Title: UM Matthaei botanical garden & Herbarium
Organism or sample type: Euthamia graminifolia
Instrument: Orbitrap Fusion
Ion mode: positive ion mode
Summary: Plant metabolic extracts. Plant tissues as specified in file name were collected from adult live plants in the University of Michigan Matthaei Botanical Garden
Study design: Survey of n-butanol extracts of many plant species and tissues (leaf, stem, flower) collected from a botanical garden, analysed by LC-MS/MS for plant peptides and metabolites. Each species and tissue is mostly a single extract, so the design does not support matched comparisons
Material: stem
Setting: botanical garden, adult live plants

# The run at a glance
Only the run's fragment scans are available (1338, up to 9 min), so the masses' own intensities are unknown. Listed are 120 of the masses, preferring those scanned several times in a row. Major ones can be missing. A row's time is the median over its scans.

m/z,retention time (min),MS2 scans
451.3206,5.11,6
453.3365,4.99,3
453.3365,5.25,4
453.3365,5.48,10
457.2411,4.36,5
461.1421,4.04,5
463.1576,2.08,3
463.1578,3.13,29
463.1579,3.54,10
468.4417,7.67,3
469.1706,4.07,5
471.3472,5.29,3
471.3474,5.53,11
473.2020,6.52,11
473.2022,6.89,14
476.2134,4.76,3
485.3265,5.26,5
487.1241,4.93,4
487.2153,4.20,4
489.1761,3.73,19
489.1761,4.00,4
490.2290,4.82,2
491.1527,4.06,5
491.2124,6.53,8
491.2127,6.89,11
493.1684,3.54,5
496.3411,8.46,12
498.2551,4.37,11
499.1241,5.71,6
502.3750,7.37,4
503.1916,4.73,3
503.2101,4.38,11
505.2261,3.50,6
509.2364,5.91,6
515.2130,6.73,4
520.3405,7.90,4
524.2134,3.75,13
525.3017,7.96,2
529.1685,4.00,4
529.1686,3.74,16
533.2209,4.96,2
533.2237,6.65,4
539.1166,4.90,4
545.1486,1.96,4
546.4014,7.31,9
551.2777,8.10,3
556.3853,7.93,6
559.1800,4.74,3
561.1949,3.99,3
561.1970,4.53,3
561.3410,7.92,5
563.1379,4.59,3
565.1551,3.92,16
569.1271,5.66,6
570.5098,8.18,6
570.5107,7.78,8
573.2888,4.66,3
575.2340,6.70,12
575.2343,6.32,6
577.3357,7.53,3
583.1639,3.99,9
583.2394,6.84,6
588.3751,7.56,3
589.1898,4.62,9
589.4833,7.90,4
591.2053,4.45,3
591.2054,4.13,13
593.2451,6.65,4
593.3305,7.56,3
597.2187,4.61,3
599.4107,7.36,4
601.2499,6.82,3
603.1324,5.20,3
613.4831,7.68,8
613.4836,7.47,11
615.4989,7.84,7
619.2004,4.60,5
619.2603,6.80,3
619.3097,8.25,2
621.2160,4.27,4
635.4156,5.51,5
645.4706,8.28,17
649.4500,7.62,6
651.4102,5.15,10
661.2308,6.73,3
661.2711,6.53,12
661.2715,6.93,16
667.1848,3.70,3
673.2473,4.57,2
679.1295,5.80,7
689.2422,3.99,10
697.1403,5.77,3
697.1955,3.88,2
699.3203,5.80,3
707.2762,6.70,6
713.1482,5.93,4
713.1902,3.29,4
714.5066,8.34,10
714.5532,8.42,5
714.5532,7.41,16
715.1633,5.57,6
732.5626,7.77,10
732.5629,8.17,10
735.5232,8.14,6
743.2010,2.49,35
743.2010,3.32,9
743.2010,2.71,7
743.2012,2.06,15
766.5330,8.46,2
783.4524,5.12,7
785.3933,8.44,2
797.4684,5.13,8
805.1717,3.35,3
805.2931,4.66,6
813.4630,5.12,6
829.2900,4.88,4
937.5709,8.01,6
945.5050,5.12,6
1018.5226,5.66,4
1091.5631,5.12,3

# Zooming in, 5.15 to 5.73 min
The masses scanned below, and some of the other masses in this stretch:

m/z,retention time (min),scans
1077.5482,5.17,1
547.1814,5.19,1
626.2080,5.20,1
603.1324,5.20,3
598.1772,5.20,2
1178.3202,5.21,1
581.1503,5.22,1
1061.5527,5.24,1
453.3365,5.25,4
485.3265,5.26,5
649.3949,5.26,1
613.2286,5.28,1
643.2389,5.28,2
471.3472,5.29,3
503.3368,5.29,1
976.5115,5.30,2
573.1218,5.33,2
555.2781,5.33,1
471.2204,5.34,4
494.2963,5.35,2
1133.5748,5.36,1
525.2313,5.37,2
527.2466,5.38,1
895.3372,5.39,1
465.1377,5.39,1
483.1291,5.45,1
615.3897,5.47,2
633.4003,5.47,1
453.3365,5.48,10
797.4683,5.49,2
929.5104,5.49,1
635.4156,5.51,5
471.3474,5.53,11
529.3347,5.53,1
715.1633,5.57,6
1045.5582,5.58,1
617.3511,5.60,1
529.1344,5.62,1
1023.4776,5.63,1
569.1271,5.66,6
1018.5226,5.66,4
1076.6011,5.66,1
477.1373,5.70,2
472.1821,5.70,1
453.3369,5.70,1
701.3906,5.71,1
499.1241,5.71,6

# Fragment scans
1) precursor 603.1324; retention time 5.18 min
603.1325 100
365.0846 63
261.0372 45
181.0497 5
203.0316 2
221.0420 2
C26H28NaO15+; most likely C26H28O15 as [M+Na]+. No structure assigned. Estimated probability 1.00. Likely class: Tannins.
Peak formulas, by exact mass: 181.0497 C9H9O4+ | 261.0372 C11H10NaO6+ | 365.0846 C15H18NaO9+ | 603.1325 C26H28NaO15+ (precursor)

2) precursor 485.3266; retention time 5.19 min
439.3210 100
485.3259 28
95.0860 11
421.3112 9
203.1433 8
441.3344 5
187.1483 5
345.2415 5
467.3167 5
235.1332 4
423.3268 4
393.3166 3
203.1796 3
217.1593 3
Composition C30H45O5+; not identified further. Estimated probability 1.00.
Peak formulas, by exact mass: 95.0860 C7H11+ | 187.1483 C14H19+ | 203.1433 C14H19O+ | 235.1332 C14H19O3+ | 421.3112 C29H41O2+ (CH2O2 + H2O lost) | 423.3268 C29H43O2+ (CH2O3 lost) | 439.3210 C29H43O3+ (CH2O2 lost) | 467.3167 C30H43O4+ (H2O lost) | 485.3259 C30H45O5+ (precursor)

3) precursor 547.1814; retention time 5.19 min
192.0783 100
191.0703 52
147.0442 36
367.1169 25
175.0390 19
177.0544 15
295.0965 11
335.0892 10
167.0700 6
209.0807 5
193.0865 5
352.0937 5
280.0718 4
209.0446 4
Composition C27H31O12+; not identified further. Estimated probability 0.93.
Peak formulas, by exact mass: 147.0442 C9H7O2+ | 167.0700 C9H11O3+ | 175.0390 C10H7O3+ | 177.0544 C10H9O3+ | 191.0703 C11H11O3+ | 192.0783 C11H12O3+• | 193.0865 C11H13O3+ | 209.0446 C10H9O5+ | 209.0807 C11H13O4+ | 295.0965 C18H15O4+

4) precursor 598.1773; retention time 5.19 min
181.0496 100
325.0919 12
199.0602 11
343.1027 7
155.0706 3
Comes out with scan 1, and the two masses fit one molecule, C26H28O15, as [M+Na]+ there and [M+NH4]+ here. That would make the ion C26H32NO15+.
Peak formulas, by exact mass: 181.0496 C9H9O4+ | 199.0602 C9H11O5+ | 325.0919 C15H17O8+ | 343.1027 C15H19O9+

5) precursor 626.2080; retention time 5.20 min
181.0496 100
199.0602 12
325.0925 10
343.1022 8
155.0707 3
Composition C28H36NO15+; not identified further. Estimated probability 0.98.
Peak formulas, by exact mass: 181.0496 C9H9O4+ | 199.0602 C9H11O5+ | 325.0925 C15H17O8+ | 343.1022 C15H19O9+

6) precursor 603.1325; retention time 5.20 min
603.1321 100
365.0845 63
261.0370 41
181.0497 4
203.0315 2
C26H28NaO15+; most likely C26H28O15 as [M+Na]+. No structure assigned. Estimated probability 1.00. Likely class: Tannins.
Peak formulas, by exact mass: 181.0497 C9H9O4+ | 261.0370 C11H10NaO6+ | 365.0845 C15H18NaO9+ | 603.1321 C26H28NaO15+ (precursor)

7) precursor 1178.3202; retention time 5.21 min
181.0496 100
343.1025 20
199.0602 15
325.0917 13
C52H60NO30+; most likely C26H28O15 as [2M+NH4]+. No structure assigned. Estimated probability 0.93. Likely class: Tannins. This ion alone may not settle the call.
Peak formulas, by exact mass: 181.0496 C9H9O4+ | 199.0602 C9H11O5+ | 325.0917 C15H17O8+ | 343.1025 C15H19O9+

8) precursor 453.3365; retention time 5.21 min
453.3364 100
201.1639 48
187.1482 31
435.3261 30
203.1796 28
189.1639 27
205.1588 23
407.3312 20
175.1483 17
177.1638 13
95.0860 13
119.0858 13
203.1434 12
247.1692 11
Composition C30H45O3+; not identified further. Estimated probability 1.00. Likely class: Prenol lipids. May be an in-source fragment.
Peak formulas, by exact mass: 95.0860 C7H11+ | 119.0858 C9H11+ | 175.1483 C13H19+ | 177.1638 C13H21+ | 187.1482 C14H19+ | 189.1639 C14H21+ | 201.1639 C15H21+ | 203.1434 C14H19O+ | 203.1796 C15H23+ | 205.1588 C14H21O+ | 247.1692 C16H23O2+ | 407.3312 C29H43O+ (CH2O2 lost) | 435.3261 C30H43O2+ (H2O lost) | 453.3364 C30H45O3+ (precursor)

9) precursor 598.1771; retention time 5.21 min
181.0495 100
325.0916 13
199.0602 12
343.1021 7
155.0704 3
Comes out with scan 1, and together they fit one molecule, C26H28O15, as [M+Na]+ there and [M+NH4]+ here. The ion is then C26H32NO15+.
Peak formulas, by exact mass: 181.0495 C9H9O4+ | 199.0602 C9H11O5+ | 325.0916 C15H17O8+ | 343.1021 C15H19O9+

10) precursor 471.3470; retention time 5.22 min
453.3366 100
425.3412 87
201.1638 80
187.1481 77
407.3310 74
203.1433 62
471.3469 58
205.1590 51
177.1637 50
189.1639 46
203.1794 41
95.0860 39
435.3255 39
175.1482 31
Composition C30H47O4+; not identified further. May be an in-source fragment. Estimated probability 1.00.
Peak formulas, by exact mass: 95.0860 C7H11+ | 175.1482 C13H19+ | 177.1637 C13H21+ | 187.1481 C14H19+ | 189.1639 C14H21+ | 201.1638 C15H21+ | 203.1433 C14H19O+ | 203.1794 C15H23+ | 205.1590 C14H21O+ | 407.3310 C29H43O+ (CH2O2 + H2O lost) | 425.3412 C29H45O2+ (CH2O2 lost) | 435.3255 C30H43O2+ (2 H2O lost) | 453.3366 C30H45O3+ (H2O lost) | 471.3469 C30H47O4+ (precursor)

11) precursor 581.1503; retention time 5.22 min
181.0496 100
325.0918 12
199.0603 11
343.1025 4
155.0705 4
Appears at about the same time as scan 1, and together they fit one molecule, C26H28O15, as [M+Na]+ there and [M+H]+ here. That would make the ion C26H29O15+.
Peak formulas, by exact mass: 155.0705 C8H11O3+ | 181.0496 C9H9O4+ | 199.0603 C9H11O5+ | 325.0918 C15H17O8+ | 343.1025 C15H19O9+

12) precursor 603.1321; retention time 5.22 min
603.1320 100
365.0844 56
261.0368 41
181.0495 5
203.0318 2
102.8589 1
C26H28NaO15+; most likely C26H28O15 as [M+Na]+. No structure assigned. Estimated probability 1.00. Likely class: Tannins.
Peak formulas, by exact mass: 181.0495 C9H9O4+ | 261.0368 C11H10NaO6+ | 365.0844 C15H18NaO9+ | 603.1320 C26H28NaO15+ (precursor)

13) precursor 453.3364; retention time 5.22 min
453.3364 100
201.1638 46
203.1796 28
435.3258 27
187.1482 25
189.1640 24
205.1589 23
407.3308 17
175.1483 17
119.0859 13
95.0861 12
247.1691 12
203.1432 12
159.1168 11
Composition C30H45O3+; not identified further. Estimated probability 1.00. Likely class: Prenol lipids. May be an in-source fragment.
Peak formulas, by exact mass: 95.0861 C7H11+ | 119.0859 C9H11+ | 159.1168 C12H15+ | 175.1483 C13H19+ | 187.1482 C14H19+ | 189.1640 C14H21+ | 201.1638 C15H21+ | 203.1432 C14H19O+ | 203.1796 C15H23+ | 205.1589 C14H21O+ | 247.1691 C16H23O2+ | 407.3308 C29H43O+ (CH2O2 lost) | 435.3258 C30H43O2+ (H2O lost) | 453.3364 C30H45O3+ (precursor)

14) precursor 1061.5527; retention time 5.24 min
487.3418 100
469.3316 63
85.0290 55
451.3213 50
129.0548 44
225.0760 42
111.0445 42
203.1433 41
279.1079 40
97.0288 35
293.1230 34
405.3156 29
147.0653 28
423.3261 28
C52H85O22+; most likely C52H84O22 as [M+H]+. No structure assigned. Estimated probability 0.87. Likely class: Prenol lipids.
Peak formulas, by exact mass: 85.0290 C4H5O2+ | 97.0288 C5H5O2+ | 111.0445 C6H7O2+ | 129.0548 C6H9O3+ | 147.0653 C6H11O4+ | 203.1433 C14H19O+ | 225.0760 C11H13O5+ | 279.1079 C11H19O8+ | 293.1230 C12H21O8+ | 405.3156 C29H41O+ | 423.3261 C29H43O2+ | 451.3213 C30H43O3+ | 469.3316 C30H45O4+ | 487.3418 C30H47O5+
Candidates for C52H84O22 [M+H]+, with the chance of each: 0.07 CC1OC(OC2C(C)OC(OC3C(OC(=O)C45CCC(C)(C)CC4C4=CCC6C7(C)CC(O)C(OC8OCC(O)C(O)C8O)C(C)(CO)C7C(O)CC6(C)C4(C)CC5)OCC(O)C3O)C(O)C2O)C(O)C(O)C1O | 0.05 CC1OC(OC2C(O)COC(OC3C(C)OC(OC4C(OC(=O)C56CCC(C)(C)CC5C5=CCC7C8(C)CC(O)C(O)C(C)(CO)C8C(O)CC7(C)C5(C)CC6)OCC(O)C4O)C(O)C3O)C2O)C(O)C(O)C1O | 0.88 none of these

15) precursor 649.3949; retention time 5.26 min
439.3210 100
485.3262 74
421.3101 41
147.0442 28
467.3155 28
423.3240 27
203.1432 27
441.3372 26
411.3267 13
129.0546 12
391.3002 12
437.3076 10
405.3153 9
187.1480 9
C36H57O10+; most likely C36H56O10 as [M+H]+. No structure assigned. Estimated probability 0.84.
Peak formulas, by exact mass: 129.0546 C6H9O3+ | 147.0442 C9H7O2+ | 187.1480 C14H19+ | 203.1432 C14H19O+ | 391.3002 C28H39O+ | 405.3153 C29H41O+ | 411.3267 C28H43O2+ | 421.3101 C29H41O2+ | 439.3210 C29H43O3+ | 441.3372 C29H45O3+ | 467.3155 C30H43O4+ (C6H14O6 lost) | 485.3262 C30H45O5+ (C6H12O5 lost)

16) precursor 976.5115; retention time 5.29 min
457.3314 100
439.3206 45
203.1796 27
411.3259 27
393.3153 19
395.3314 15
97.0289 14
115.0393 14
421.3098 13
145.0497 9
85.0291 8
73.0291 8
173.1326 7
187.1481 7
C47H78NO20+; most likely C47H74O20 as [M+NH4]+. No structure assigned. Estimated probability 0.98.
Peak formulas, by exact mass: 73.0291 C3H5O2+ | 85.0291 C4H5O2+ | 97.0289 C5H5O2+ | 115.0393 C5H7O3+ | 145.0497 C6H9O4+ | 173.1326 C13H17+ | 187.1481 C14H19+ | 203.1796 C15H23+ | 393.3153 C28H41O+ | 395.3314 C28H43O+ | 411.3259 C28H43O2+ | 421.3098 C29H41O2+ | 439.3206 C29H43O3+ | 457.3314 C29H45O4+

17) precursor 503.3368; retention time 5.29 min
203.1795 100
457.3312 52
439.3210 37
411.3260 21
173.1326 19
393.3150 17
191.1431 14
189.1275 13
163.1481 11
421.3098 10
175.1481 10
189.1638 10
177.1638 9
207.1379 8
Likely Medicagenic acid, CC1(C)CCC2(C(=O)O)CCC3(C)C(=CCC4C5(C)CC(O)C(O)C(C)(C(=O)O)C5CCC43C)C2C1 or a close isomer (C30H46O6, [M+H]+). Estimated probability 0.82.
Peak formulas, by exact mass: 163.1481 C12H19+ | 173.1326 C13H17+ | 175.1481 C13H19+ | 177.1638 C13H21+ | 189.1275 C13H17O+ | 189.1638 C14H21+ | 191.1431 C13H19O+ | 203.1795 C15H23+ | 207.1379 C13H19O2+ | 393.3150 C28H41O+ (C2H6O5 lost) | 411.3260 C28H43O2+ (C2H4O4 lost) | 421.3098 C29H41O2+ | 439.3210 C29H43O3+ (CH2O2 + H2O lost) | 457.3312 C29H45O4+ (CH2O2 lost)
Candidates for C30H46O6 [M+H]+, with the chance of each: 0.42 Medicagenic acid, CC1(C)CCC2(C(=O)O)CCC3(C)C(=CCC4C5(C)CC(O)C(O)C(C)(C(=O)O)C5CCC43C)C2C1 | 0.58 none of these

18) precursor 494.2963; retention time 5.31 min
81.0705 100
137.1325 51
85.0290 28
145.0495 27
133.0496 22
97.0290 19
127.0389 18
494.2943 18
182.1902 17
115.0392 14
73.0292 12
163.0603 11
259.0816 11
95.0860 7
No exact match. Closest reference: Linalyl beta-vicianoside, C=CC(C)(CCC=C(C)C)OC1OC(COC2OCC(O)C(O)C2O)C(O)C(O)C1O ([M+NH4]+ 466.2647), shifted by +28.0313 (+C2H4). Ion C23H44NO10+, neutral C23H40O10. Treat the relationship as a lead only.
Peak formulas, by exact mass: 73.0292 C3H5O2+ | 81.0705 C6H9+ | 85.0290 C4H5O2+ | 95.0860 C7H11+ | 97.0290 C5H5O2+ | 115.0392 C5H7O3+ | 127.0389 C6H7O3+ | 133.0496 C5H9O4+ | 137.1325 C10H17+ | 145.0495 C6H9O4+ | 163.0603 C6H11O5+ | 182.1902 C12H24N+ | 259.0816 C11H15O7+ | 494.2943 C23H44NO10+ (precursor)

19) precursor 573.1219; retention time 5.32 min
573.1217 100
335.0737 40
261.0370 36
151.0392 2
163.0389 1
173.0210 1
C25H26NaO14+; most likely C25H26O14 as [M+Na]+. No structure assigned. Estimated probability 0.88.
Peak formulas, by exact mass: 151.0392 C8H7O3+ | 261.0370 C11H10NaO6+ | 335.0737 C14H16NaO8+ | 573.1217 C25H26NaO14+ (precursor)

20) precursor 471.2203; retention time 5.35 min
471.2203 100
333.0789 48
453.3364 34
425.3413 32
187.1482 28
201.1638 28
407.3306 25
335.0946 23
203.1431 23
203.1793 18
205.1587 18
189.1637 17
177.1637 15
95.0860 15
C21H36NaO10+; most likely C21H36O10 as [M+Na]+. No structure assigned. This scan alone may not settle the call. Estimated probability 0.85.
Peak formulas, by exact mass: 95.0860 C7H11+ | 177.1637 C13H21+ | 187.1482 C14H19+ | 189.1637 C14H21+ | 201.1638 C15H21+ | 203.1431 C14H19O+ | 203.1793 C15H23+ | 205.1587 C14H21O+ | 333.0789 C11H18NaO10+ (C10H18 lost) | 335.0946 C11H20NaO10+ (C10H16 lost) | 471.2203 C21H36NaO10+ (precursor)
Candidates for C21H36O10 [M+Na]+, with the chance of each: 0.19 C=CC(C)(CCC=C(C)C)OC1OC(COC2OC(CO)C(O)C2O)C(O)C(O)C1O | 0.14 Linalyl beta-vicianoside, C=CC(C)(CCC=C(C)C)OC1OC(COC2OCC(O)C(O)C2O)C(O)C(O)C1O | 0.67 none of these

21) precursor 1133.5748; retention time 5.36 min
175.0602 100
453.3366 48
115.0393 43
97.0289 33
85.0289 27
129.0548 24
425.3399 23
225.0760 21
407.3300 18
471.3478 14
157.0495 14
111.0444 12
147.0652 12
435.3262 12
Composition C55H89O24+; not identified further. Estimated probability 0.98.
Peak formulas, by exact mass: 85.0289 C4H5O2+ | 97.0289 C5H5O2+ | 111.0444 C6H7O2+ | 115.0393 C5H7O3+ | 129.0548 C6H9O3+ | 147.0652 C6H11O4+ | 157.0495 C7H9O4+ | 175.0602 C7H11O5+ | 225.0760 C11H13O5+ | 435.3262 C30H43O2+ | 453.3366 C30H45O3+ | 471.3478 C30H47O4+

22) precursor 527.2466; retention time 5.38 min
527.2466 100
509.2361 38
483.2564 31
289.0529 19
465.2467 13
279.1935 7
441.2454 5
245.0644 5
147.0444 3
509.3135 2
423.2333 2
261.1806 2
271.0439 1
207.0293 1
C24H40NaO11+; most likely C24H40O11 as [M+Na]+. No structure assigned. Estimated probability 0.73.
Peak formulas, by exact mass: 147.0444 C9H7O2+ | 245.0644 C8H14NaO7+ | 279.1935 C15H28NaO3+ | 289.0529 C9H14NaO9+ | 441.2454 C21H38NaO8+ (C3H2O3 lost) | 465.2467 C23H38NaO8+ (CH2O3 lost) | 483.2564 C23H40NaO9+ (CO2 lost) | 509.2361 C24H38NaO10+ (H2O lost) | 527.2466 C24H40NaO11+ (precursor)

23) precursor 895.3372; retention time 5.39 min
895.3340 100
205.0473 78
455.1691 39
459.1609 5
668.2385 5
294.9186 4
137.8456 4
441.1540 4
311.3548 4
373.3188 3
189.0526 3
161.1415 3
Best ion formula, uncertain: C44H56NaO18+. Estimated probability 0.51.
Peak formulas, by exact mass: 189.0526 C9H10NaO3+ | 205.0473 C9H10NaO4+ | 455.1691 C23H28NaO8+ | 459.1609 C31H23O4+ | 895.3340 C44H56NaO18+ (precursor)

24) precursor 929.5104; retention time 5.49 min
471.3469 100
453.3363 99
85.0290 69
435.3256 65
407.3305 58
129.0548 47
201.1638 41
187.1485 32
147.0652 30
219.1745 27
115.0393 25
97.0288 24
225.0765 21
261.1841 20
Tentatively CC1OC(OC2C(OC(=O)C34CCC(C)(C)CC3C3=CCC5C6(C)CC(O)C(OC7OCC(O)C(O)C7O)C(C)(CO)C6CCC5(C)C3(C)CC4)OC(CO)C(O)C2O)C(O)C(O)C1O or a related isomer (C47H76O18, [M+H]+). Estimated probability 0.52. Likely class: Prenol lipids.
Peak formulas, by exact mass: 85.0290 C4H5O2+ | 97.0288 C5H5O2+ | 115.0393 C5H7O3+ | 129.0548 C6H9O3+ | 147.0652 C6H11O4+ | 187.1485 C14H19+ | 201.1638 C15H21+ | 219.1745 C15H23O+ | 225.0765 C11H13O5+ | 407.3305 C29H43O+ | 435.3256 C30H43O2+ | 453.3363 C30H45O3+ | 471.3469 C30H47O4+

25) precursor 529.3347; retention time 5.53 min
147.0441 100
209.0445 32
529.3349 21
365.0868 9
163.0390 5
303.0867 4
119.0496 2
Candidate ion formulas, none certain: C26H50NaO9+, score 0.41.

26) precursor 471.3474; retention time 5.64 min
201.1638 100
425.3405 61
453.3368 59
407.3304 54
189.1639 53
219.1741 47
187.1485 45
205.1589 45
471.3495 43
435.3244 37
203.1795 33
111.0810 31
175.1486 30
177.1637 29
Composition C30H47O4+; not identified further. Estimated probability 1.00. Likely class: Prenol lipids.
Peak formulas, by exact mass: 111.0810 C7H11O+ | 175.1486 C13H19+ | 177.1637 C13H21+ | 187.1485 C14H19+ | 189.1639 C14H21+ | 201.1638 C15H21+ | 203.1795 C15H23+ | 205.1589 C14H21O+ | 219.1741 C15H23O+ | 407.3304 C29H43O+ (CH2O2 + H2O lost) | 453.3368 C30H45O3+ (H2O lost) | 471.3495 C30H47O4+ (precursor)

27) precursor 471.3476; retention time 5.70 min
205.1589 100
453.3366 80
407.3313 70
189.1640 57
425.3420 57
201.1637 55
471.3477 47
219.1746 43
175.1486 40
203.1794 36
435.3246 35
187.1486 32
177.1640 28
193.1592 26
Composition C30H47O4+; not identified further. Estimated probability 1.00. Likely class: Prenol lipids.
Peak formulas, by exact mass: 175.1486 C13H19+ | 177.1640 C13H21+ | 187.1486 C14H19+ | 189.1640 C14H21+ | 193.1592 C13H21O+ | 201.1637 C15H21+ | 203.1794 C15H23+ | 205.1589 C14H21O+ | 219.1746 C15H23O+ | 407.3313 C29H43O+ (CH2O2 + H2O lost) | 425.3420 C29H45O2+ (CH2O2 lost) | 453.3366 C30H45O3+ (H2O lost) | 471.3477 C30H47O4+ (precursor)

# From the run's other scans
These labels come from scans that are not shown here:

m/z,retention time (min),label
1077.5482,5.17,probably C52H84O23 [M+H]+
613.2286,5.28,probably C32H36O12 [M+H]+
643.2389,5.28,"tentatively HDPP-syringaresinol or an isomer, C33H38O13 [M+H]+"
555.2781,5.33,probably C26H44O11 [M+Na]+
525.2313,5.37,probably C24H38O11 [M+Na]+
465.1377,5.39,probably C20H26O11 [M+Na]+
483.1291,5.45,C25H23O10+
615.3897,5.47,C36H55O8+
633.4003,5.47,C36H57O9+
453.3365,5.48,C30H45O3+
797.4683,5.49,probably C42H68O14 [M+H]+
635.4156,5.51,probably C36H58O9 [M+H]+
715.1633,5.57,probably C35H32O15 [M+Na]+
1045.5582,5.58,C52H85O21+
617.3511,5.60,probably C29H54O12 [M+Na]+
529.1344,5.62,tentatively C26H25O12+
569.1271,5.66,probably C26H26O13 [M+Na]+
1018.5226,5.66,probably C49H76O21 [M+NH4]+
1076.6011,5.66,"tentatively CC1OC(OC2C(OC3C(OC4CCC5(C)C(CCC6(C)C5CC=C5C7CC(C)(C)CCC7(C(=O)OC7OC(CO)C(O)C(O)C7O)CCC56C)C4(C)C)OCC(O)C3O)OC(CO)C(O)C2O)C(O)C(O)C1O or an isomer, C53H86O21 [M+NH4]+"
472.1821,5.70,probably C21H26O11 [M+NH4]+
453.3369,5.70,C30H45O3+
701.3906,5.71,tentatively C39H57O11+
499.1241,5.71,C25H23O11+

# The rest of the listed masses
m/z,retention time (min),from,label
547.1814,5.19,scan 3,C27H31O12+
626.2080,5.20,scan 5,C28H36NO15+
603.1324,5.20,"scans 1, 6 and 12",probably C26H28O15 [M+Na]+
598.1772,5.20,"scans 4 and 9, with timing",probably [M+NH4]+ of the molecule that gives 603.1324 (C26H28O15)
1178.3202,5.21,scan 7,probably C26H28O15 [2M+NH4]+
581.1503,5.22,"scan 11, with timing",probably [M+H]+ of the molecule that gives 603.1324 (C26H28O15)
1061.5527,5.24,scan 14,probably C52H84O22 [M+H]+
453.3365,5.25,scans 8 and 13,C30H45O3+
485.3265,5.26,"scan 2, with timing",probably [M+H-H2O]+ of the molecule that gives 503.3368 (likely Medicagenic acid or an isomer)
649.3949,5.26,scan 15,probably C36H56O10 [M+H]+
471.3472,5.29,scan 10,C30H47O4+
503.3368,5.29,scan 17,"likely Medicagenic acid or an isomer, C30H46O6 [M+H]+"
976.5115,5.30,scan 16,probably C47H74O20 [M+NH4]+
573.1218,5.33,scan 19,probably C25H26O14 [M+Na]+
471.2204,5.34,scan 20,probably C21H36O10 [M+Na]+
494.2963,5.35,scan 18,probably C23H40O10 [M+NH4]+
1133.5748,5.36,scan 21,C55H89O24+
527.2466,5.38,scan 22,probably C24H40O11 [M+Na]+
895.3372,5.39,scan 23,tentatively C44H56NaO18+
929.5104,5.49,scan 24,"tentatively CC1OC(OC2C(OC(=O)C34CCC(C)(C)CC3C3=CCC5C6(C)CC(O)C(OC7OCC(O)C(O)C7O)C(C)(CO)C6CCC5(C)C3(C)CC4)OC(CO)C(O)C2O)C(O)C(O)C1O or an isomer, C47H76O18 [M+H]+"
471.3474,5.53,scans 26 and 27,C30H47O4+
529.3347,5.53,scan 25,not assigned
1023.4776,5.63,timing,probably [M+Na]+ of the molecule that gives 1018.5226 (C49H76O21)
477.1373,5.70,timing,probably [M+Na]+ of the molecule that gives 472.1821 (C21H26O11)

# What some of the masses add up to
- At 5.20 min, 3 masses probably come from one molecule, C26H28O15: 603.1324 [M+Na]+, 581.1503 [M+H]+ and 598.1772 [M+NH4]+.
- At 5.29 min, 2 masses probably come from one molecule, likely Medicagenic acid or an isomer (C30H46O6): 503.3368 [M+H]+ and 485.3265 [M+H-H2O]+.
- At 5.66 min, 2 masses probably come from one molecule, C49H76O21: 1018.5226 [M+NH4]+ and 1023.4776 [M+Na]+.
- At 5.70 min, 2 masses probably come from one molecule, C21H26O11: 472.1821 [M+NH4]+ and 477.1373 [M+Na]+.